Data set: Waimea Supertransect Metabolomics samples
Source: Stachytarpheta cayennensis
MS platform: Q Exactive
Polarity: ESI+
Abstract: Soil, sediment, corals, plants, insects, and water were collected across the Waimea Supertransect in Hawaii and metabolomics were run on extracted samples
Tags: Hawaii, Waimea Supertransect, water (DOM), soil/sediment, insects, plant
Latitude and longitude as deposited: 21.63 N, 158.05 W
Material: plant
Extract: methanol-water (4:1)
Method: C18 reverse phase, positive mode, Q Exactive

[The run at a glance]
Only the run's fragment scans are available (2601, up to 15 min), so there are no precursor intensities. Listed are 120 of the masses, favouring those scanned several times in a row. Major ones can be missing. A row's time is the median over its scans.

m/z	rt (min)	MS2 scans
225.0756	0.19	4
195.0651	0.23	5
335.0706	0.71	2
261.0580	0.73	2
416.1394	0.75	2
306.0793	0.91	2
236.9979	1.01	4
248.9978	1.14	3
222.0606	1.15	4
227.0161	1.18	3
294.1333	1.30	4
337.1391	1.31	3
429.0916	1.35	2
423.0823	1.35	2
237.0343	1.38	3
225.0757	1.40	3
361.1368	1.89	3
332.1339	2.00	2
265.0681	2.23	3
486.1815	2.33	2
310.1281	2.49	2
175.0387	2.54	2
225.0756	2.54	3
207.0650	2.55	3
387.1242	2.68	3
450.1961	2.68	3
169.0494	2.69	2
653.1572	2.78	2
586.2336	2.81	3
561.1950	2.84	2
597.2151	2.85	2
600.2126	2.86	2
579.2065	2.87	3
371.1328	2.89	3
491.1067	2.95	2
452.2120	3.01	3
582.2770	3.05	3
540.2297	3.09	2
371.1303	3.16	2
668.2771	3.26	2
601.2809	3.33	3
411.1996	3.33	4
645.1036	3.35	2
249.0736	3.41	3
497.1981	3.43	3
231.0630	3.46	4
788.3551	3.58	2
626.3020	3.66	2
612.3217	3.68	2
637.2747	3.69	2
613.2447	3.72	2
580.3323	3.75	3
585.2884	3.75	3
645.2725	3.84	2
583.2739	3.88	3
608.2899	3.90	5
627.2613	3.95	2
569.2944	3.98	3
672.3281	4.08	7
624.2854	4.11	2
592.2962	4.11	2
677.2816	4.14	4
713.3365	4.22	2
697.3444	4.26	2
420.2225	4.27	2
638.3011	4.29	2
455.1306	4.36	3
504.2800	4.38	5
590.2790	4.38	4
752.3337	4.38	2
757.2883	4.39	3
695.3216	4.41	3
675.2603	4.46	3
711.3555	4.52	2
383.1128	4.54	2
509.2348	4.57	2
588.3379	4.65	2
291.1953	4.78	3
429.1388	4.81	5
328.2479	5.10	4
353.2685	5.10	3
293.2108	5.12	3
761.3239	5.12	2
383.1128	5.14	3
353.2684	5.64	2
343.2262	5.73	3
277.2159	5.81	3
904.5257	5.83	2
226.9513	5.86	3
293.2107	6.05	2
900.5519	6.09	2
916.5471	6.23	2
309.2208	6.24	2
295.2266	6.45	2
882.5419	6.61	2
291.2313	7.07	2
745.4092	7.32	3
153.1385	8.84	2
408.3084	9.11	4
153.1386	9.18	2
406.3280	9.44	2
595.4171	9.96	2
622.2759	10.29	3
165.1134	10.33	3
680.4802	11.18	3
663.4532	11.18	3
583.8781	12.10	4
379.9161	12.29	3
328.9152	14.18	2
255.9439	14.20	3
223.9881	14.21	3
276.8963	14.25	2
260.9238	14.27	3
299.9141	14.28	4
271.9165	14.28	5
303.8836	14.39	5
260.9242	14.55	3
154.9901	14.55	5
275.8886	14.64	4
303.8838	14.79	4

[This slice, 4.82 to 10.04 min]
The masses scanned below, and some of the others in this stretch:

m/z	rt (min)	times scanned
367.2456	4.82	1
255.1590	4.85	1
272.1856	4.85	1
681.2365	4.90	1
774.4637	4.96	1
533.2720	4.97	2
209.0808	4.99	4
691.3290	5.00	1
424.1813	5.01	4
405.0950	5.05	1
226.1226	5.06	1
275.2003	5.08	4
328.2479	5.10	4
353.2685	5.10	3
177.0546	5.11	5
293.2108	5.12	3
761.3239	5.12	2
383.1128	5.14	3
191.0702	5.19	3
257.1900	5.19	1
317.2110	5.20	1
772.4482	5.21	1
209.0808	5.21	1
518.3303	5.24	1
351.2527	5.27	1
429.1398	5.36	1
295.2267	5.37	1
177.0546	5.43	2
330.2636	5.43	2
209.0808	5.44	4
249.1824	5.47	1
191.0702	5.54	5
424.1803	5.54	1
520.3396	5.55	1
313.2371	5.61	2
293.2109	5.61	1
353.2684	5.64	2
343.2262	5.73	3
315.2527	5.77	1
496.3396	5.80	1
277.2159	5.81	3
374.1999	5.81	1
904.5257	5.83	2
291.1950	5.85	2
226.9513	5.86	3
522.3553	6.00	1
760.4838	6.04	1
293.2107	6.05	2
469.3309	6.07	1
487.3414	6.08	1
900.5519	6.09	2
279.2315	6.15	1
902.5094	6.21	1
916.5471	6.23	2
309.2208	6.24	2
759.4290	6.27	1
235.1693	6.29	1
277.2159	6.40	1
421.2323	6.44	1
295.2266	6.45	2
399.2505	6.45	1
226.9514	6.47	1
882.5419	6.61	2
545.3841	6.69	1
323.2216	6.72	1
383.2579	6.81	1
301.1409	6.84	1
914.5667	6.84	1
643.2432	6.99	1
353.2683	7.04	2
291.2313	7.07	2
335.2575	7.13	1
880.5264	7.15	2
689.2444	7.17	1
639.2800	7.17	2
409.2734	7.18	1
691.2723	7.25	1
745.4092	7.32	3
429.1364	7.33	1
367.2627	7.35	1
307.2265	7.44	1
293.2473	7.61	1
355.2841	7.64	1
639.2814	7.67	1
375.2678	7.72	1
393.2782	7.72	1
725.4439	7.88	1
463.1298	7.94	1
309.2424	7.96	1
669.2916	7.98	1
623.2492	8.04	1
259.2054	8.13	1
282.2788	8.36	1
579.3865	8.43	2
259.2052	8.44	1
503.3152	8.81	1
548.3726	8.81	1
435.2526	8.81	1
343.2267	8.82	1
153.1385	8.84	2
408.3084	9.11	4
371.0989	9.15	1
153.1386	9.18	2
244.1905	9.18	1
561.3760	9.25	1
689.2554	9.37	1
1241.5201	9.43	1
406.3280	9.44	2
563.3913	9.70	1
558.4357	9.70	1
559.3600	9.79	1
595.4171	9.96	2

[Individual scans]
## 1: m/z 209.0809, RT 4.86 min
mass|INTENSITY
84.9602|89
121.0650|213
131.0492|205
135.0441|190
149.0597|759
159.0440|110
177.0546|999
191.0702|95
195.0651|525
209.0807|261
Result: Composition C11H13O4+; not identified further. May be an in-source fragment.
Peaks:
  121.0650: C8H9O+ (loss of C3H4O3)
  131.0492: C9H7O+ (loss of C2H6O3)
  135.0441: C8H7O2+ (loss of C3H6O2)
  149.0597: C9H9O2+ (loss of C2H4O2)
  159.0440: C10H7O2+
  177.0546: C10H9O3+ (loss of CH4O)
  191.0702: C11H11O3+ (loss of H2O)
  195.0651: C10H11O4+ (loss of CH2)
  209.0807: C11H13O4+ precursor

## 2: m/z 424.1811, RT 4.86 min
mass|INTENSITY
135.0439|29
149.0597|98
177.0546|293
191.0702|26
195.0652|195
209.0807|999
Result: Ion C17H30NO11+, likely [M+NH4]+ of C17H26O11; structure open. Likely class: Prenol lipids.
Peaks:
  149.0597: C9H9O2+
  177.0546: C10H9O3+
  195.0652: C10H11O4+
  209.0807: C11H13O4+
Candidates for C17H26O11 [M+NH4]+, with the chance of each:
  Ipolamiide, COC(=O)C1=COC(OC2OC(CO)C(O)C(O)C2O)C2C(C)(O)CCC12O: 29%
  5,9-epi-penstemoside, COC(=O)C1=COC(OC2OC(CO)C(O)C(O)C2O)C2C(C)CC(O)C12O: 6%
  Shanzhiside methyl ester, COC(=O)C1=COC(OC2OC(CO)C(O)C(O)C2O)C2C1C(O)CC2(C)O: 6%
  none of these: 59%

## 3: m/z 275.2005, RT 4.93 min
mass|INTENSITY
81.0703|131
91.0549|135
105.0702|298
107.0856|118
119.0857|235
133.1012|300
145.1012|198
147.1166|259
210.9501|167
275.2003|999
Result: Composition C18H27O2+; not identified further. Likely class: Fatty Acyls.
Peaks:
  81.0703: C6H9+ (loss of C12H18O2)
  91.0549: C7H7+ (loss of C11H20O2)
  105.0702: C8H9+ (loss of C10H18O2)
  107.0856: C8H11+ (loss of C10H16O2)
  119.0857: C9H11+ (loss of C9H16O2)
  133.1012: C10H13+ (loss of C8H14O2)
  145.1012: C11H13+ (loss of C7H14O2)
  147.1166: C11H15+ (loss of C7H12O2)
  275.2003: C18H27O2+ precursor

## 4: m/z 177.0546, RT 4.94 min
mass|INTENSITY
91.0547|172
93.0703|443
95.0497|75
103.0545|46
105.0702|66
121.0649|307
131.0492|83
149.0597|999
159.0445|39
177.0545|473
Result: Composition C10H9O3+; not identified further. Likely class: Benzofurans.
Peaks:
  91.0547: C7H7+ (loss of C3H2O3)
  93.0703: C7H9+ (loss of C3O3)
  95.0497: C6H7O+ (loss of C4H2O2)
  103.0545: C8H7+ (loss of C2H2O3)
  105.0702: C8H9+ (loss of C2O3)
  121.0649: C8H9O+ (loss of C2O2)
  131.0492: C9H7O+ (loss of CH2O2)
  149.0597: C9H9O2+ (loss of CO)
  177.0545: C10H9O3+ precursor

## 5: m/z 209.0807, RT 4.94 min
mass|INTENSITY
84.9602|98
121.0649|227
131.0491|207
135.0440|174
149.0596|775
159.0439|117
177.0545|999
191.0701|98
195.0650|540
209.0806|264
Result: Composition C11H13O4+; not identified further.
Peaks:
  121.0649: C8H9O+ (loss of C3H4O3)
  131.0491: C9H7O+ (loss of C2H6O3)
  135.0440: C8H7O2+ (loss of C3H6O2)
  149.0596: C9H9O2+ (loss of C2H4O2)
  159.0439: C10H7O2+
  177.0545: C10H9O3+ (loss of CH4O)
  191.0701: C11H11O3+ (loss of H2O)
  195.0650: C10H11O4+ (loss of CH2)
  209.0806: C11H13O4+ precursor

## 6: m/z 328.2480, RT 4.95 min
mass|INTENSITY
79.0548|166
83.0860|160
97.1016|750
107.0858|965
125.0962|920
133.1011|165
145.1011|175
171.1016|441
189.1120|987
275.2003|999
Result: Composition C18H34NO4+; not identified further.
Peaks:
  79.0548: C6H7+
  83.0860: C6H11+
  97.1016: C7H13+
  107.0858: C8H11+
  125.0962: C8H13O+
  133.1011: C10H13+
  145.1011: C11H13+
  171.1016: C9H15O3+ (loss of C9H19NO)
  189.1120: C9H17O4+ (loss of C9H17N)
  275.2003: C18H27O2+ (loss of 2 H2O + NH3)

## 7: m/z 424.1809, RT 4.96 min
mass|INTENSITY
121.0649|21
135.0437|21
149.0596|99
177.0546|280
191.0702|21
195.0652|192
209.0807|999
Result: Ion C17H30NO11+, likely [M+NH4]+ of C17H26O11; structure open. Likely class: Prenol lipids.
Peaks:
  149.0596: C9H9O2+
  177.0546: C10H9O3+
  195.0652: C10H11O4+
  209.0807: C11H13O4+
Candidates for C17H26O11 [M+NH4]+, with the chance of each:
  Ipolamiide, COC(=O)C1=COC(OC2OC(CO)C(O)C(O)C2O)C2C(C)(O)CCC12O: 29%
  5,9-epi-penstemoside, COC(=O)C1=COC(OC2OC(CO)C(O)C(O)C2O)C2C(C)CC(O)C12O: 6%
  Shanzhiside methyl ester, COC(=O)C1=COC(OC2OC(CO)C(O)C(O)C2O)C2C1C(O)CC2(C)O: 6%
  none of these: 59%

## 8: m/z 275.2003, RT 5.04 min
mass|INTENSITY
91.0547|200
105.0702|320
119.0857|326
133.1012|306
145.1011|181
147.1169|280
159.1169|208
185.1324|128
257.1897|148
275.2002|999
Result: Composition C18H27O2+; not identified further. Likely class: Fatty Acyls.
Peaks:
  91.0547: C7H7+ (loss of C11H20O2)
  105.0702: C8H9+ (loss of C10H18O2)
  119.0857: C9H11+ (loss of C9H16O2)
  133.1012: C10H13+ (loss of C8H14O2)
  145.1011: C11H13+ (loss of C7H14O2)
  147.1169: C11H15+ (loss of C7H12O2)
  159.1169: C12H15+ (loss of C6H12O2)
  185.1324: C14H17+ (loss of C4H10O2)
  257.1897: C18H25O+ (loss of H2O)
  275.2002: C18H27O2+ precursor

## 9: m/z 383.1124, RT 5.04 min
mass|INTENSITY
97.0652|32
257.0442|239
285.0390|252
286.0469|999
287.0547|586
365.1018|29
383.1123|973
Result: Ion C21H19O7+, likely [M+H]+ of C21H18O7; structure open. Likely class: Flavonoids.
Peaks:
  257.0442: C14H9O5+ (loss of C7H10O2)
  285.0390: C15H9O6+ (loss of C6H10O)
  286.0469: C15H10O6+•
  287.0547: C15H11O6+ (loss of C6H8O)
  383.1123: C21H19O7+ precursor

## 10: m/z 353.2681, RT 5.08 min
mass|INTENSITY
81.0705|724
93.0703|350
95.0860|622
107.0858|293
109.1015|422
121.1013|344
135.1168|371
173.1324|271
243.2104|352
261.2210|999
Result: Composition C21H37O4+; not identified further. Likely class: Fatty Acyls.
Peaks:
  81.0705: C6H9+
  93.0703: C7H9+
  95.0860: C7H11+
  107.0858: C8H11+
  109.1015: C8H13+
  121.1013: C9H13+
  135.1168: C10H15+
  173.1324: C13H17+
  243.2104: C18H27+
  261.2210: C18H29O+ (loss of C3H8O3)

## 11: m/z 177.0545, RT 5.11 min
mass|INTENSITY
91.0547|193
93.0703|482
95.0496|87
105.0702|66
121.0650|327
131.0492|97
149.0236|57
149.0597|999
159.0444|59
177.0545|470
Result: Composition C10H9O3+; not identified further. Likely class: Benzofurans.
Peaks:
  91.0547: C7H7+ (loss of C3H2O3)
  93.0703: C7H9+ (loss of C3O3)
  95.0496: C6H7O+ (loss of C4H2O2)
  105.0702: C8H9+ (loss of C2O3)
  121.0650: C8H9O+ (loss of C2O2)
  131.0492: C9H7O+ (loss of CH2O2)
  149.0236: C8H5O3+ (loss of C2H4)
  149.0597: C9H9O2+ (loss of CO)
  159.0444: C10H7O2+ (loss of H2O)
  177.0545: C10H9O3+ precursor

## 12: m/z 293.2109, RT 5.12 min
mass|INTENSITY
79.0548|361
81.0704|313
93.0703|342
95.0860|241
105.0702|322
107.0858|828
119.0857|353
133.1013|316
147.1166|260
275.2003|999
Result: Composition C18H29O3+; not identified further. Likely class: Fatty Acyls.
Peaks:
  79.0548: C6H7+
  81.0704: C6H9+
  93.0703: C7H9+
  95.0860: C7H11+ (loss of C11H18O3)
  105.0702: C8H9+ (loss of C10H20O3)
  107.0858: C8H11+ (loss of C10H18O3)
  119.0857: C9H11+ (loss of C9H18O3)
  133.1013: C10H13+ (loss of C8H16O3)
  147.1166: C11H15+ (loss of C7H14O3)
  275.2003: C18H27O2+ (loss of H2O)

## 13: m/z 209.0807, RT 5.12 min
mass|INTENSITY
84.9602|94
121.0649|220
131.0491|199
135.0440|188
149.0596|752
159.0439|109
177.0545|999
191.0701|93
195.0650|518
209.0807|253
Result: Composition C11H13O4+; not identified further. May be an in-source fragment.
Peaks:
  121.0649: C8H9O+ (loss of C3H4O3)
  131.0491: C9H7O+ (loss of C2H6O3)
  135.0440: C8H7O2+ (loss of C3H6O2)
  149.0596: C9H9O2+ (loss of C2H4O2)
  159.0439: C10H7O2+
  177.0545: C10H9O3+ (loss of CH4O)
  191.0701: C11H11O3+ (loss of H2O)
  195.0650: C10H11O4+ (loss of CH2)
  209.0807: C11H13O4+ precursor

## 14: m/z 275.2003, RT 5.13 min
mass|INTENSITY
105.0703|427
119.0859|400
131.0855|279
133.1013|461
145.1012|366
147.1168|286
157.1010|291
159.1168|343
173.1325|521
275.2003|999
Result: Composition C18H27O2+; not identified further. Likely class: Prenol lipids.
Peaks:
  105.0703: C8H9+ (loss of C10H18O2)
  119.0859: C9H11+ (loss of C9H16O2)
  131.0855: C10H11+ (loss of C8H16O2)
  133.1013: C10H13+ (loss of C8H14O2)
  145.1012: C11H13+ (loss of C7H14O2)
  147.1168: C11H15+ (loss of C7H12O2)
  157.1010: C12H13+ (loss of C6H14O2)
  159.1168: C12H15+ (loss of C6H12O2)
  173.1325: C13H17+ (loss of C5H10O2)
  275.2003: C18H27O2+ precursor

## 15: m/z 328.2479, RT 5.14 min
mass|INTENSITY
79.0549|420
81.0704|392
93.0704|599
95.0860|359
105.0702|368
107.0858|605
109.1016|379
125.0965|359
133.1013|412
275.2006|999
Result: Ion C18H34NO4+, likely [M+NH4]+ of C18H30O4; structure open.
Peaks:
  79.0549: C6H7+
  81.0704: C6H9+
  93.0704: C7H9+
  95.0860: C7H11+
  105.0702: C8H9+
  107.0858: C8H11+
  109.1016: C8H13+
  125.0965: C8H13O+
  133.1013: C10H13+
  275.2006: C18H27O2+ (loss of 2 H2O + NH3)

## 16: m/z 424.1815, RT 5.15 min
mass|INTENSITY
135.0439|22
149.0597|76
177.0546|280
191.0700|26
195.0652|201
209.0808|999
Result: Ion C17H30NO11+, likely [M+NH4]+ of C17H26O11; structure open. Likely class: Prenol lipids.
Peaks:
  149.0597: C9H9O2+
  177.0546: C10H9O3+
  195.0652: C10H11O4+
  209.0808: C11H13O4+
Candidates for C17H26O11 [M+NH4]+, with the chance of each:
  Ipolamiide, COC(=O)C1=COC(OC2OC(CO)C(O)C(O)C2O)C2C(C)(O)CCC12O: 29%
  5,9-epi-penstemoside, COC(=O)C1=COC(OC2OC(CO)C(O)C(O)C2O)C2C(C)CC(O)C12O: 6%
  Shanzhiside methyl ester, COC(=O)C1=COC(OC2OC(CO)C(O)C(O)C2O)C2C1C(O)CC2(C)O: 6%
  none of these: 59%

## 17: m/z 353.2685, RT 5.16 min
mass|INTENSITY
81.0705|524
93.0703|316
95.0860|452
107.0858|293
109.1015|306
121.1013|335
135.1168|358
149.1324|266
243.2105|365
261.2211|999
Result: Composition C21H37O4+; not identified further. Likely class: Fatty Acyls.
Peaks:
  81.0705: C6H9+
  93.0703: C7H9+
  95.0860: C7H11+
  107.0858: C8H11+
  109.1015: C8H13+
  121.1013: C9H13+
  135.1168: C10H15+
  149.1324: C11H17+
  243.2105: C18H27+
  261.2211: C18H29O+ (loss of C3H8O3)

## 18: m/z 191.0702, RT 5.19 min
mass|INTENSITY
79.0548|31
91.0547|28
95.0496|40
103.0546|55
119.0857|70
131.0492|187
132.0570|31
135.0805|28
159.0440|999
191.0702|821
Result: Level 3: related to the [M+H-H2O]+ ion of Sinapyl alcohol, COc1cc(C=CCO)cc(OC)c1O, with -H2 (-2.0157 Da). That gives C11H11O3+. The link is tentative.
Peaks:
  79.0548: C6H7+ (loss of C5H4O3)
  91.0547: C7H7+ (loss of C4H4O3)
  95.0496: C6H7O+ (loss of C5H4O2)
  103.0546: C8H7+ (loss of C3H4O3)
  119.0857: C9H11+ (loss of C2O3)
  131.0492: C9H7O+ (loss of C2H4O2)
  135.0805: C9H11O+ (loss of C2O2)
  159.0440: C10H7O2+ (loss of CH4O)
  191.0702: C11H11O3+ precursor

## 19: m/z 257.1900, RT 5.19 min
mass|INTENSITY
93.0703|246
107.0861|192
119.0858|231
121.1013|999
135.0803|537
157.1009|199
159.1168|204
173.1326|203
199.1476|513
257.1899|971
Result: Composition C18H25O+; not identified further. Likely class: Prenol lipids.
Peaks:
  93.0703: C7H9+ (loss of C11H16O)
  107.0861: C8H11+ (loss of C10H14O)
  119.0858: C9H11+ (loss of C9H14O)
  121.1013: C9H13+ (loss of C9H12O)
  135.0803: C9H11O+ (loss of C9H14)
  157.1009: C12H13+ (loss of C6H12O)
  159.1168: C12H15+ (loss of C6H10O)
  173.1326: C13H17+ (loss of C5H8O)
  199.1476: C15H19+ (loss of C3H6O)
  257.1899: C18H25O+ precursor

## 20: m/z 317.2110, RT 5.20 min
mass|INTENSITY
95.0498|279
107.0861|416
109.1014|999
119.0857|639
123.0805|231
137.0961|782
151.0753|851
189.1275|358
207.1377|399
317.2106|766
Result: Ion C20H29O3+, likely [M+H]+ of C20H28O3; structure open.
Peaks:
  95.0498: C6H7O+
  107.0861: C8H11+
  109.1014: C8H13+
  119.0857: C9H11+ (loss of C11H18O3)
  123.0805: C8H11O+ (loss of C12H18O2)
  137.0961: C9H13O+ (loss of C11H16O2)
  151.0753: C9H11O2+ (loss of C11H18O)
  189.1275: C13H17O+ (loss of C7H12O2)
  207.1377: C13H19O2+ (loss of C7H10O)
  317.2106: C20H29O3+ precursor
Candidates for C20H28O3 [M+H]+, with the chance of each:
  hydroxyretinoate, CC(C=CC1=C(C)C(O)CCC1(C)C)=CC=CC(C)=CC(=O)O: 18%
  CC(C=CC1=C(C)C(=O)C(O)CC1(C)C)=CC=CC(C)=CCO: 7%
  CC(C=CC=C(C)C=CC(=O)C1(C)CC(O)CC1(C)C)=CC=O: 5%
  CC(C=CC=C(C)C=CC12OC1(C)CC(O)CC2(C)C)=CC=O (in silico): 3%
  none of these: 67%

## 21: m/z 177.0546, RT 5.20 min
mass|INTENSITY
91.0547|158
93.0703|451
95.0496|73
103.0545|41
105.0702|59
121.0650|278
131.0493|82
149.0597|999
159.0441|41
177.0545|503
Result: Composition C10H9O3+; not identified further. Likely class: Benzofurans.
Peaks:
  91.0547: C7H7+ (loss of C3H2O3)
  93.0703: C7H9+ (loss of C3O3)
  95.0496: C6H7O+ (loss of C4H2O2)
  103.0545: C8H7+ (loss of C2H2O3)
  105.0702: C8H9+ (loss of C2O3)
  121.0650: C8H9O+ (loss of C2O2)
  131.0493: C9H7O+ (loss of CH2O2)
  149.0597: C9H9O2+ (loss of CO)
  159.0441: C10H7O2+ (loss of H2O)
  177.0545: C10H9O3+ precursor

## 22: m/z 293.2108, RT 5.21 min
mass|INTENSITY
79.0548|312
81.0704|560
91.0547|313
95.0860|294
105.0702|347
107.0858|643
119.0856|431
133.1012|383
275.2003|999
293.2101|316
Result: Appears at about the same time as scan 15, and together they fit one molecule, C18H30O4, as [M+NH4]+ there and [M+H-H2O]+ here. So this ion is probably C18H29O3+.
Peaks:
  79.0548: C6H7+
  81.0704: C6H9+
  91.0547: C7H7+
  95.0860: C7H11+ (loss of C11H18O3)
  105.0702: C8H9+ (loss of C10H20O3)
  107.0858: C8H11+ (loss of C10H18O3)
  119.0856: C9H11+ (loss of C9H18O3)
  133.1012: C10H13+ (loss of C8H16O3)
  275.2003: C18H27O2+ (loss of H2O)
  293.2101: C18H29O3+ precursor

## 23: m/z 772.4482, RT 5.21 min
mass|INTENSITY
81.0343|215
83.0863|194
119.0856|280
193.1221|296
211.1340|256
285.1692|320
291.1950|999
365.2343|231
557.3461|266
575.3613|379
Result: Composition C39H66NO14+; not identified further.
Peaks:
  81.0343: C5H5O+
  83.0863: C6H11+
  119.0856: C9H11+
  193.1221: C12H17O2+
  211.1340: C12H19O3+
  285.1692: C15H25O5+
  291.1950: C18H27O3+
  365.2343: C24H31NO2+•
  575.3613: C36H49NO5+•

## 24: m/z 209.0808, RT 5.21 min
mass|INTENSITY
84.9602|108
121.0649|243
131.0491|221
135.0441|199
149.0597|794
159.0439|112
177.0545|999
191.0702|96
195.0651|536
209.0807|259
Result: Composition C11H13O4+; not identified further. May be an in-source fragment.
Peaks:
  121.0649: C8H9O+ (loss of C3H4O3)
  131.0491: C9H7O+ (loss of C2H6O3)
  135.0441: C8H7O2+ (loss of C3H6O2)
  149.0597: C9H9O2+ (loss of C2H4O2)
  159.0439: C10H7O2+
  177.0545: C10H9O3+ (loss of CH4O)
  191.0702: C11H11O3+ (loss of H2O)
  195.0651: C10H11O4+ (loss of CH2)
  209.0807: C11H13O4+ precursor

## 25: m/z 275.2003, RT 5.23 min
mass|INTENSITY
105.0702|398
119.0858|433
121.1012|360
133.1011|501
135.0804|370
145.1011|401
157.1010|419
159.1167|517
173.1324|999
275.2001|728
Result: Composition C18H27O2+; not identified further. Likely class: Prenol lipids.
Peaks:
  105.0702: C8H9+ (loss of C10H18O2)
  119.0858: C9H11+ (loss of C9H16O2)
  121.1012: C9H13+ (loss of C9H14O2)
  133.1011: C10H13+ (loss of C8H14O2)
  135.0804: C9H11O+ (loss of C9H16O)
  145.1011: C11H13+ (loss of C7H14O2)
  157.1010: C12H13+ (loss of C6H14O2)
  159.1167: C12H15+ (loss of C6H12O2)
  173.1324: C13H17+ (loss of C5H10O2)
  275.2001: C18H27O2+ precursor

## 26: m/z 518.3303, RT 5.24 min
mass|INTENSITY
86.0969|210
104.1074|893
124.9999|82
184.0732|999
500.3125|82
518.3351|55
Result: Low-mass fragments fit 104.1074 C5H14NO+, 86.0969 C5H12N+.

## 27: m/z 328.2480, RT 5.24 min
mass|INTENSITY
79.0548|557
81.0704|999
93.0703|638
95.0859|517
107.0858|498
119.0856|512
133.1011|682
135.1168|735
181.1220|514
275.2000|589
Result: Composition C18H34NO4+; not identified further.
Peaks:
  79.0548: C6H7+
  81.0704: C6H9+
  93.0703: C7H9+
  95.0859: C7H11+
  107.0858: C8H11+
  119.0856: C9H11+
  133.1011: C10H13+
  135.1168: C10H15+ (loss of C8H19NO4)
  181.1220: C11H17O2+ (loss of C7H17NO2)
  275.2000: C18H27O2+ (loss of 2 H2O + NH3)

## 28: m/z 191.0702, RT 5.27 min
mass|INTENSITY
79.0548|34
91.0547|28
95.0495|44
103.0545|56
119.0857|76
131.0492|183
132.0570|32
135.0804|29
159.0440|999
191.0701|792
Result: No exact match. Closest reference: Sinapyl alcohol, COc1cc(C=CCO)cc(OC)c1O ([M+H-H2O]+ 193.0859), shifted by -2.0157 (-H2). Ion formula C11H11O3+. The formula is firmer than the structure.
Peaks:
  79.0548: C6H7+ (loss of C5H4O3)
  91.0547: C7H7+ (loss of C4H4O3)
  95.0495: C6H7O+ (loss of C5H4O2)
  103.0545: C8H7+ (loss of C3H4O3)
  119.0857: C9H11+ (loss of C2O3)
  131.0492: C9H7O+ (loss of C2H4O2)
  135.0804: C9H11O+ (loss of C2O2)
  159.0440: C10H7O2+ (loss of CH4O)
  191.0701: C11H11O3+ precursor

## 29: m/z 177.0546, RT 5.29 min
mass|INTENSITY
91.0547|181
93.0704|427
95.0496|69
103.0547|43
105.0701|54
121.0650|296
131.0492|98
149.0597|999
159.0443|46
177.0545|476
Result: Composition C10H9O3+; not identified further. Likely class: Benzofurans.
Peaks:
  91.0547: C7H7+ (loss of C3H2O3)
  93.0704: C7H9+ (loss of C3O3)
  95.0496: C6H7O+ (loss of C4H2O2)
  103.0547: C8H7+ (loss of C2H2O3)
  105.0701: C8H9+ (loss of C2O3)
  121.0650: C8H9O+ (loss of C2O2)
  131.0492: C9H7O+ (loss of CH2O2)
  149.0597: C9H9O2+ (loss of CO)
  159.0443: C10H7O2+ (loss of H2O)
  177.0545: C10H9O3+ precursor

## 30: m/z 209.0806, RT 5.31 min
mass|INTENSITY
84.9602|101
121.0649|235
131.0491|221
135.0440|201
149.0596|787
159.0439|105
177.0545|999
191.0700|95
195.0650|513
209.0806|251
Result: Composition C11H13O4+; not identified further.
Peaks:
  121.0649: C8H9O+ (loss of C3H4O3)
  131.0491: C9H7O+ (loss of C2H6O3)
  135.0440: C8H7O2+ (loss of C3H6O2)
  149.0596: C9H9O2+ (loss of C2H4O2)
  159.0439: C10H7O2+
  177.0545: C10H9O3+ (loss of CH4O)
  191.0700: C11H11O3+ (loss of H2O)
  195.0650: C10H11O4+ (loss of CH2)
  209.0806: C11H13O4+ precursor

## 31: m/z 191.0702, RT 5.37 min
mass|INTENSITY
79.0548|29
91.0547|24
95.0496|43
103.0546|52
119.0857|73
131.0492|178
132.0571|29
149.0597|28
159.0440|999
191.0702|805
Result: Level 3: related to the [M+H-H2O]+ ion of Sinapyl alcohol, COc1cc(C=CCO)cc(OC)c1O, with -H2 (-2.0157 Da). That gives C11H11O3+. The scaffold is a hypothesis.
Peaks:
  79.0548: C6H7+ (loss of C5H4O3)
  91.0547: C7H7+ (loss of C4H4O3)
  95.0496: C6H7O+ (loss of C5H4O2)
  103.0546: C8H7+ (loss of C3H4O3)
  119.0857: C9H11+ (loss of C2O3)
  131.0492: C9H7O+ (loss of C2H4O2)
  149.0597: C9H9O2+ (loss of C2H2O)
  159.0440: C10H7O2+ (loss of CH4O)
  191.0702: C11H11O3+ precursor

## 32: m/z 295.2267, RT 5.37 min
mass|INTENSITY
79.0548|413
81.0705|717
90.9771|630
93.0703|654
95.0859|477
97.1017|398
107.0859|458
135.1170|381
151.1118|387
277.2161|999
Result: Composition C18H31O3+; not identified further.
Peaks:
  79.0548: C6H7+
  81.0705: C6H9+
  93.0703: C7H9+
  95.0859: C7H11+
  97.1017: C7H13+ (loss of C11H18O3)
  107.0859: C8H11+ (loss of C10H20O3)
  135.1170: C10H15+ (loss of C8H16O3)
  151.1118: C10H15O+ (loss of C8H16O2)
  277.2161: C18H29O2+ (loss of H2O)

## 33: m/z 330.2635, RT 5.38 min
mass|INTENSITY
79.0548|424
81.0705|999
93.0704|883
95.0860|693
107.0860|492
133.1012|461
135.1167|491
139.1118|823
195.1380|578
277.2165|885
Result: Ion C18H36NO4+, likely [M+NH4]+ of C18H32O4; structure open.
Peaks:
  79.0548: C6H7+
  81.0705: C6H9+
  93.0704: C7H9+
  95.0860: C7H11+
  107.0860: C8H11+
  133.1012: C10H13+
  135.1167: C10H15+
  139.1118: C9H15O+ (loss of C9H21NO3)
  277.2165: C18H29O2+ (loss of 2 H2O + NH3)

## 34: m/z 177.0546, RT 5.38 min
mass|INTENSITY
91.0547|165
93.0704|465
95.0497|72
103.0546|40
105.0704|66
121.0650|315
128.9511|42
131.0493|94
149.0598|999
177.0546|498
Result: Composition C10H9O3+; not identified further. Likely class: Benzofurans.
Peaks:
  91.0547: C7H7+ (loss of C3H2O3)
  93.0704: C7H9+ (loss of C3O3)
  95.0497: C6H7O+ (loss of C4H2O2)
  103.0546: C8H7+ (loss of C2H2O3)
  105.0704: C8H9+ (loss of C2O3)
  121.0650: C8H9O+ (loss of C2O2)
  131.0493: C9H7O+ (loss of CH2O2)
  149.0598: C9H9O2+ (loss of CO)
  177.0546: C10H9O3+ precursor

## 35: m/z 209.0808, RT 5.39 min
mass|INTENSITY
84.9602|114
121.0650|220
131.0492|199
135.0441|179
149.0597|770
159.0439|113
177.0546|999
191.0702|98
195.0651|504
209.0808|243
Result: Composition C11H13O4+; not identified further.
Peaks:
  121.0650: C8H9O+ (loss of C3H4O3)
  131.0492: C9H7O+ (loss of C2H6O3)
  135.0441: C8H7O2+ (loss of C3H6O2)
  149.0597: C9H9O2+ (loss of C2H4O2)
  159.0439: C10H7O2+
  177.0546: C10H9O3+ (loss of CH4O)
  191.0702: C11H11O3+ (loss of H2O)
  195.0651: C10H11O4+ (loss of CH2)
  209.0808: C11H13O4+ precursor

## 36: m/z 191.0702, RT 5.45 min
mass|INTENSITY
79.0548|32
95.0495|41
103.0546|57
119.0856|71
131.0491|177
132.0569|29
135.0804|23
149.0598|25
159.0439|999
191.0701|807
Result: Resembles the [M+H-H2O]+ spectrum of Sinapyl alcohol (COc1cc(C=CCO)cc(OC)c1O, m/z 193.0859); the precursor differs by -H2. Ion formula C11H11O3+. The scaffold is a hypothesis.
Peaks:
  79.0548: C6H7+ (loss of C5H4O3)
  95.0495: C6H7O+ (loss of C5H4O2)
  103.0546: C8H7+ (loss of C3H4O3)
  119.0856: C9H11+ (loss of C2O3)
  131.0491: C9H7O+ (loss of C2H4O2)
  135.0804: C9H11O+ (loss of C2O2)
  149.0598: C9H9O2+ (loss of C2H2O)
  159.0439: C10H7O2+ (loss of CH4O)
  191.0701: C11H11O3+ precursor

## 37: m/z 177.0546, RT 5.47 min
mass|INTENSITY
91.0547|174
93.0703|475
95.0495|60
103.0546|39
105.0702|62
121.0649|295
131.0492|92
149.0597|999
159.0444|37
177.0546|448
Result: Composition C10H9O3+; not identified further. Likely class: Benzofurans.
Peaks:
  91.0547: C7H7+ (loss of C3H2O3)
  93.0703: C7H9+ (loss of C3O3)
  95.0495: C6H7O+ (loss of C4H2O2)
  105.0702: C8H9+ (loss of C2O3)
  121.0649: C8H9O+ (loss of C2O2)
  131.0492: C9H7O+ (loss of CH2O2)
  149.0597: C9H9O2+ (loss of CO)
  177.0546: C10H9O3+ precursor

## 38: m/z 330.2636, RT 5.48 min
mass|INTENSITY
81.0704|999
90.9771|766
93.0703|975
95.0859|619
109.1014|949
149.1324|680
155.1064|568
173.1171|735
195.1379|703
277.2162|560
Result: Ion C18H36NO4+, likely [M+NH4]+ of C18H32O4; structure open.
Peaks:
  81.0704: C6H9+
  93.0703: C7H9+
  95.0859: C7H11+
  109.1014: C8H13+
  149.1324: C11H17+
  155.1064: C9H15O2+ (loss of C9H21NO2)
  173.1171: C9H17O3+ (loss of C9H19NO)
  277.2162: C18H29O2+ (loss of 2 H2O + NH3)

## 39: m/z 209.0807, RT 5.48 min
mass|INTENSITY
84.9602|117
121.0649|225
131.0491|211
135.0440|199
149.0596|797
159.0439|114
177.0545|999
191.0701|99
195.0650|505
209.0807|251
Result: Composition C11H13O4+; not identified further. May be an in-source fragment.
Peaks:
  121.0649: C8H9O+ (loss of C3H4O3)
  131.0491: C9H7O+ (loss of C2H6O3)
  135.0440: C8H7O2+ (loss of C3H6O2)
  149.0596: C9H9O2+ (loss of C2H4O2)
  159.0439: C10H7O2+
  177.0545: C10H9O3+ (loss of CH4O)
  191.0701: C11H11O3+ (loss of H2O)
  195.0650: C10H11O4+ (loss of CH2)
  209.0807: C11H13O4+ precursor

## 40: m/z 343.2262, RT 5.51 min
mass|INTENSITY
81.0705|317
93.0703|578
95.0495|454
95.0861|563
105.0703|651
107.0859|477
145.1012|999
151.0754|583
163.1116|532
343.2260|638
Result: Composition C22H31O3+; not identified further.
Peaks:
  81.0705: C6H9+
  93.0703: C7H9+
  95.0495: C6H7O+
  95.0861: C7H11+
  105.0703: C8H9+
  107.0859: C8H11+
  145.1012: C11H13+ (loss of C11H18O3)
  151.0754: C9H11O2+ (loss of C13H20O)
  163.1116: C11H15O+ (loss of C11H16O2)
  343.2260: C22H31O3+ precursor

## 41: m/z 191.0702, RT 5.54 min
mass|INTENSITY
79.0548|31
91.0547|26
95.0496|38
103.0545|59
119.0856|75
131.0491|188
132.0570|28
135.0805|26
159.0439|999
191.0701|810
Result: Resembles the [M+H-H2O]+ spectrum of Sinapyl alcohol (COc1cc(C=CCO)cc(OC)c1O, m/z 193.0859); the precursor differs by -H2. Ion formula C11H11O3+. The scaffold is a hypothesis.
Peaks:
  79.0548: C6H7+ (loss of C5H4O3)
  91.0547: C7H7+ (loss of C4H4O3)
  95.0496: C6H7O+ (loss of C5H4O2)
  103.0545: C8H7+ (loss of C3H4O3)
  119.0856: C9H11+ (loss of C2O3)
  131.0491: C9H7O+ (loss of C2H4O2)
  135.0805: C9H11O+ (loss of C2O2)
  159.0439: C10H7O2+ (loss of CH4O)
  191.0701: C11H11O3+ precursor

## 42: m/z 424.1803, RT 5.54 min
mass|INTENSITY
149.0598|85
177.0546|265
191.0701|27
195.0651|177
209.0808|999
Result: Ion C17H30NO11+, likely [M+NH4]+ of C17H26O11; structure open. Likely class: Prenol lipids.
Peaks:
  149.0598: C9H9O2+
  177.0546: C10H9O3+
  195.0651: C10H11O4+
  209.0808: C11H13O4+
Candidates for C17H26O11 [M+NH4]+, with the chance of each:
  Ipolamiide, COC(=O)C1=COC(OC2OC(CO)C(O)C(O)C2O)C2C(C)(O)CCC12O: 29%
  5,9-epi-penstemoside, COC(=O)C1=COC(OC2OC(CO)C(O)C(O)C2O)C2C(C)CC(O)C12O: 6%
  Shanzhiside methyl ester, COC(=O)C1=COC(OC2OC(CO)C(O)C(O)C2O)C2C1C(O)CC2(C)O: 6%
  none of these: 59%

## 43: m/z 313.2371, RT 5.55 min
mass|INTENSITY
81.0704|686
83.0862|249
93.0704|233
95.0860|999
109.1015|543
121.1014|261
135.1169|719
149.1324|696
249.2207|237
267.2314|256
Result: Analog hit: Avocadene 2-acetate | C=CCCCCCCCCCCCC(O)CC(CO)OC(C)=O | [M+H]+ | delta -16.0313 | -CH4. That gives C18H32O4 ([M+H]+). Treat the relationship as a lead only.
Peaks:
  81.0704: C6H9+
  83.0862: C6H11+
  93.0704: C7H9+
  95.0860: C7H11+
  109.1015: C8H13+
  121.1014: C9H13+ (loss of C9H20O4)
  135.1169: C10H15+ (loss of C8H18O4)
  149.1324: C11H17+ (loss of C7H16O4)

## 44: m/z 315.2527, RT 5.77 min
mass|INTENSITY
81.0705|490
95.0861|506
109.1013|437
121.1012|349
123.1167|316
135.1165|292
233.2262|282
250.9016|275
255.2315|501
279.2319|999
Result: Ion C18H35O4+, likely [M+H]+ of C18H34O4; structure open.
Peaks:
  81.0705: C6H9+
  95.0861: C7H11+
  109.1013: C8H13+
  121.1012: C9H13+
  123.1167: C9H15+ (loss of C9H20O4)
  135.1165: C10H15+
  233.2262: C17H29+
  255.2315: C16H31O2+ (loss of C2H4O2)
  279.2319: C18H31O2+ (loss of 2 H2O)
Candidates for C18H34O4 [M+H]+, with the chance of each:
  18-hydroxy-(9,10)-epoxy-octadecanoate, O=C(O)CCCCCCCC1OC1CCCCCCCCO: 10%
  none of these: 90%

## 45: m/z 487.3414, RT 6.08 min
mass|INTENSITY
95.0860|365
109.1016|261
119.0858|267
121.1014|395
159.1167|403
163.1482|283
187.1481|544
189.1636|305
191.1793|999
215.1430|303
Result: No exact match. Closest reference: Machaerogenin, CC1(CO)CC2C3=CCC4C5(C)CCC(O)C(C)(C)C5CCC4(C)C3(C)CCC23CC1OC3=O ([M+H]+ 471.3469), shifted by +15.9949 (+O). Likely C30H46O5, observed as [M+H]+. The scaffold is a hypothesis.
Peaks:
  95.0860: C7H11+
  109.1016: C8H13+
  119.0858: C9H11+
  121.1014: C9H13+
  159.1167: C12H15+
  163.1482: C12H19+
  187.1481: C14H19+
  189.1636: C14H21+
  191.1793: C14H23+
  215.1430: C15H19O+

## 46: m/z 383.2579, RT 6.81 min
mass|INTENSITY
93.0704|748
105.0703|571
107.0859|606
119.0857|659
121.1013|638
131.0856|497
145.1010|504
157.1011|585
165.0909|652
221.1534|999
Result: Ion C25H35O3+, likely [M+H]+ of C25H34O3; structure open.
Peaks:
  93.0704: C7H9+
  105.0703: C8H9+
  107.0859: C8H11+
  119.0857: C9H11+
  121.1013: C9H13+
  131.0856: C10H11+
  145.1010: C11H13+
  157.1011: C12H13+
  165.0909: C10H13O2+
  221.1534: C14H21O2+ (loss of C11H14O)
Candidates for C25H34O3 [M+H]+, with the chance of each:
  5,6-epoxy-3-hydroxy-5,6-dihydro-12'-apo-beta-caroten-12'-al, CC(C=O)=CC=CC=C(C)C=CC=C(C)C=CC12OC1(C)CC(O)CC2(C)C: 25%
  CC(C=O)=CC=CC=C(C)C=CC=C(C)C=C=C1C(C)(C)CC(O)CC1(C)O: 4%
  CC(C=CC=C(C)C=CC1=C(C)C(=O)C(O)CC1(C)C)=CC=CC=C(C)CO (in silico): 3%
  none of these: 68%

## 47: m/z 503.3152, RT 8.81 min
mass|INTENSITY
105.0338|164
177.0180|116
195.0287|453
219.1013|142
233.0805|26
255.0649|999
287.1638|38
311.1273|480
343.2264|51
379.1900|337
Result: Best ion formula, uncertain: C33H43O4+.
Peaks:
  105.0338: C7H5O+
  177.0180: C9H5O4+
  219.1013: C13H15O3+
  255.0649: C15H11O4+
  311.1273: C19H19O4+ (loss of C14H24)
  343.2264: C22H31O3+ (loss of C11H12O)
  379.1900: C24H27O4+ (loss of C9H16)

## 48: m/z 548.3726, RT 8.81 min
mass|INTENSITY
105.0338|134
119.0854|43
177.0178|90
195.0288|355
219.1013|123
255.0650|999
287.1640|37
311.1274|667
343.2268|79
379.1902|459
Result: Candidate ion formulas, none certain: C35H50NO4+, score 0.63. Under C35H50NO4+: assigned ions: 379.1902 C24H27O4+, 343.2268 C22H31O3+, 311.1274 C19H19O4+, 255.0650 C15H11O4+, 219.1013 C13H15O3+, 177.0178 C9H5O4+, 119.0854 C9H11+, 105.0338 C7H5O+.

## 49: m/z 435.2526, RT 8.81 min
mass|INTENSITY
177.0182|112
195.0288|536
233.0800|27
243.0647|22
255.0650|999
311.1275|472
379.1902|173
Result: Ion C28H35O4+, likely [M+H]+ of C28H34O4; structure open. Likely class: Benzene and substituted derivatives.
Peaks:
  177.0182: C9H5O4+
  255.0650: C15H11O4+ (loss of C13H24)
  311.1275: C19H19O4+ (loss of C9H16)
  379.1902: C24H27O4+ (loss of C4H8)

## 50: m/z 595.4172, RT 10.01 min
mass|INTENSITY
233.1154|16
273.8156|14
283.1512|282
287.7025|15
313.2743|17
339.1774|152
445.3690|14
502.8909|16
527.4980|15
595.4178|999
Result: Ion C32H60NaO8+, likely [M+Na]+ of C32H60O8; structure open.
Peaks:
  233.1154: C12H18NaO3+
  283.1512: C13H24NaO5+
  313.2743: C19H37O3+
  339.1774: C16H28NaO6+
  445.3690: C29H49O3+
  595.4178: C32H60NaO8+ precursor

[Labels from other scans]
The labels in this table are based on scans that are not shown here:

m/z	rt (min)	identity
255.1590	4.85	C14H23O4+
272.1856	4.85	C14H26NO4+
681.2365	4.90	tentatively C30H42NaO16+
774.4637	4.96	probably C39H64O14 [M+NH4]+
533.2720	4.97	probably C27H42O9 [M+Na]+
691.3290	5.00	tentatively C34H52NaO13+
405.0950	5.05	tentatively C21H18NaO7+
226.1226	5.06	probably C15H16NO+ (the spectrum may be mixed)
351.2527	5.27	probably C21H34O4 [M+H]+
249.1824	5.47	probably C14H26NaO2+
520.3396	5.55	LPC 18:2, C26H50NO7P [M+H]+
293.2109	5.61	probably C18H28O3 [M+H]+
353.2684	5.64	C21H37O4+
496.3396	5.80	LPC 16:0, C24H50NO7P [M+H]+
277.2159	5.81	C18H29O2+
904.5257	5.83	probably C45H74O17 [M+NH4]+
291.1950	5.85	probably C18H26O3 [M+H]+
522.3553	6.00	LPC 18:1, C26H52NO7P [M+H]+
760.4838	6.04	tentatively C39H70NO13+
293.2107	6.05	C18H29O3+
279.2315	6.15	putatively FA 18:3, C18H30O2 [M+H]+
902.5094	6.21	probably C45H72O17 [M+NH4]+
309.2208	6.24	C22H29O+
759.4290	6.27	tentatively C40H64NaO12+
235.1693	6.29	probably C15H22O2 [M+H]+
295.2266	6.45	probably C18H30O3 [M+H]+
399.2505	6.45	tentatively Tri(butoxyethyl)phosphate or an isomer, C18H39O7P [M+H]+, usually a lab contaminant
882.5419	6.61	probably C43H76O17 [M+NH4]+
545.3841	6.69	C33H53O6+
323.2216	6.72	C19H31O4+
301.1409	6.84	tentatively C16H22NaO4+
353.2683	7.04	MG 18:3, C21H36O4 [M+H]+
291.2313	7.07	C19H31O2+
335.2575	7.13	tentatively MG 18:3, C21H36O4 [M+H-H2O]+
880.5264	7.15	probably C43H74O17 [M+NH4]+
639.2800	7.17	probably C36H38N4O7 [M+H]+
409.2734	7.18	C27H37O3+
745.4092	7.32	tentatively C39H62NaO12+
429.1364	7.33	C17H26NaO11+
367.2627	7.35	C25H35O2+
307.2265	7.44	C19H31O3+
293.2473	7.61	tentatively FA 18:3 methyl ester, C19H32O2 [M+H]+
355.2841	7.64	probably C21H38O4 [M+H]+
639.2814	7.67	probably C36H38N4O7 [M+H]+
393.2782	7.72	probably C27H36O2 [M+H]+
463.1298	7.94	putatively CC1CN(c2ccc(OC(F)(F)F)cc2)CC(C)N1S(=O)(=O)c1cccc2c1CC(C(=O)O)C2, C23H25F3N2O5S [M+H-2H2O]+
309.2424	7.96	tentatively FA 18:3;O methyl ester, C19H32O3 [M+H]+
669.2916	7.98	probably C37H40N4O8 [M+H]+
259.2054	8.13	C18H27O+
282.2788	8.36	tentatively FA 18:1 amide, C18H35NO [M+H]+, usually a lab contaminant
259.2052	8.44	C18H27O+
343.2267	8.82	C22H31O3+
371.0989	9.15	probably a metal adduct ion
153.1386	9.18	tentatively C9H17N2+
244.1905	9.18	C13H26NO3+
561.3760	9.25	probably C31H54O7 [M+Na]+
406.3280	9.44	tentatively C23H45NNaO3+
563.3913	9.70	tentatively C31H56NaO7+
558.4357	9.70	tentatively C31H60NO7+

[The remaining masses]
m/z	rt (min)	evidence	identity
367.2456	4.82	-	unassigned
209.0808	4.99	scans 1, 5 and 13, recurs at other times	C11H13O4+ (perhaps background, or a peak's tail)
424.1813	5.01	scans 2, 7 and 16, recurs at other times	probably C17H26O11 [M+NH4]+ (perhaps background, or a peak's tail)
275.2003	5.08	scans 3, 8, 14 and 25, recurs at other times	C18H27O2+ (perhaps background, or a peak's tail)
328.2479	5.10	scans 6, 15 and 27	probably C18H30O4 [M+NH4]+
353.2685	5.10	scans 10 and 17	C21H37O4+
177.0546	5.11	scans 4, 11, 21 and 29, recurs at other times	C10H9O3+ (perhaps background, or a peak's tail)
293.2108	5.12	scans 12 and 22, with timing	probably [M+H-H2O]+ of the molecule that gives 328.2479 (C18H30O4)
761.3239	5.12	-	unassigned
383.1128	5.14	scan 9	probably C21H18O7 [M+H]+
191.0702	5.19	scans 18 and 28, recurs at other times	C11H11O3+ (perhaps background, or a peak's tail)
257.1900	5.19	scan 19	C18H25O+
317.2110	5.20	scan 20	probably C20H28O3 [M+H]+
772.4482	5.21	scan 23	C39H66NO14+
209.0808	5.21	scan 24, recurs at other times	C11H13O4+ (perhaps background, or a peak's tail)
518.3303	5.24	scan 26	unassigned
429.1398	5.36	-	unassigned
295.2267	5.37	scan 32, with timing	probably [M+H-H2O]+ of the molecule that gives 330.2636 (C18H32O4)
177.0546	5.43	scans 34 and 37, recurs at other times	C10H9O3+ (perhaps background, or a peak's tail)
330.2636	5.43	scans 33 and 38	probably C18H32O4 [M+NH4]+
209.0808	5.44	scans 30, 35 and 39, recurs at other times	C11H13O4+ (perhaps background, or a peak's tail)
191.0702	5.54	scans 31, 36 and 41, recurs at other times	C11H11O3+ (perhaps background, or a peak's tail)
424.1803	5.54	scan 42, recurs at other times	probably C17H26O11 [M+NH4]+ (perhaps background, or a peak's tail)
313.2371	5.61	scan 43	probably C18H32O4 [M+H]+
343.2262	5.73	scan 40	C22H31O3+
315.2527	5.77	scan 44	probably C18H34O4 [M+H]+
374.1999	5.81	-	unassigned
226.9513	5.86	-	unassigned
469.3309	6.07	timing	probably [M+H-H2O]+ of the molecule that gives 487.3414 (C30H46O5)
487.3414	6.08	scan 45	probably C30H46O5 [M+H]+
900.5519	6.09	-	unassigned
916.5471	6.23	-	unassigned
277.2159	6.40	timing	probably [M+H-H2O]+ of the molecule that gives 295.2266 (C18H30O3)
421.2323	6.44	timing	probably [M+Na]+ of the molecule that gives 399.2505 (tentatively Tri(butoxyethyl)phosphate or an isomer), usually a lab contaminant
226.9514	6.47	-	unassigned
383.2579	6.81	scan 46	probably C25H34O3 [M+H]+
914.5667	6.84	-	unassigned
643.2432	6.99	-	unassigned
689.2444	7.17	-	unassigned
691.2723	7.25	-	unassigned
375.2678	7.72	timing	probably [M+H-H2O]+ of the molecule that gives 393.2782 (C27H36O2)
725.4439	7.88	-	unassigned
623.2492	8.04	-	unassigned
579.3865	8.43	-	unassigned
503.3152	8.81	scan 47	tentatively C33H43O4+
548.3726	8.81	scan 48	unassigned
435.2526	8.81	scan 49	probably C28H34O4 [M+H]+
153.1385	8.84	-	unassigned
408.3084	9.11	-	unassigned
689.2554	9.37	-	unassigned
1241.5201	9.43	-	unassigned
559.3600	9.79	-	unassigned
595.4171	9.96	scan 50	probably C32H60O8 [M+Na]+

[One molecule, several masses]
- At 5.10 min, 2 masses probably come from one molecule, C18H30O4: 328.2479 [M+NH4]+ and 293.2108 [M+H-H2O]+.
- At 5.43 min, 2 masses probably come from one molecule, C18H32O4: 330.2636 [M+NH4]+ and 295.2267 [M+H-H2O]+.
- At 6.08 min, 2 masses probably come from one molecule, C30H46O5: 487.3414 [M+H]+ and 469.3309 [M+H-H2O]+.
- At 6.45 min, 2 masses probably come from one molecule, C18H30O3: 295.2266 [M+H]+ and 277.2159 [M+H-H2O]+.
- At 6.45 min, 2 masses probably come from one molecule, tentatively Tri(butoxyethyl)phosphate or an isomer (C18H39O7P), usually a lab contaminant: 399.2505 [M+H]+ and 421.2323 [M+Na]+.
- At 7.72 min, 2 masses probably come from one molecule, C27H36O2: 393.2782 [M+H]+ and 375.2678 [M+H-H2O]+.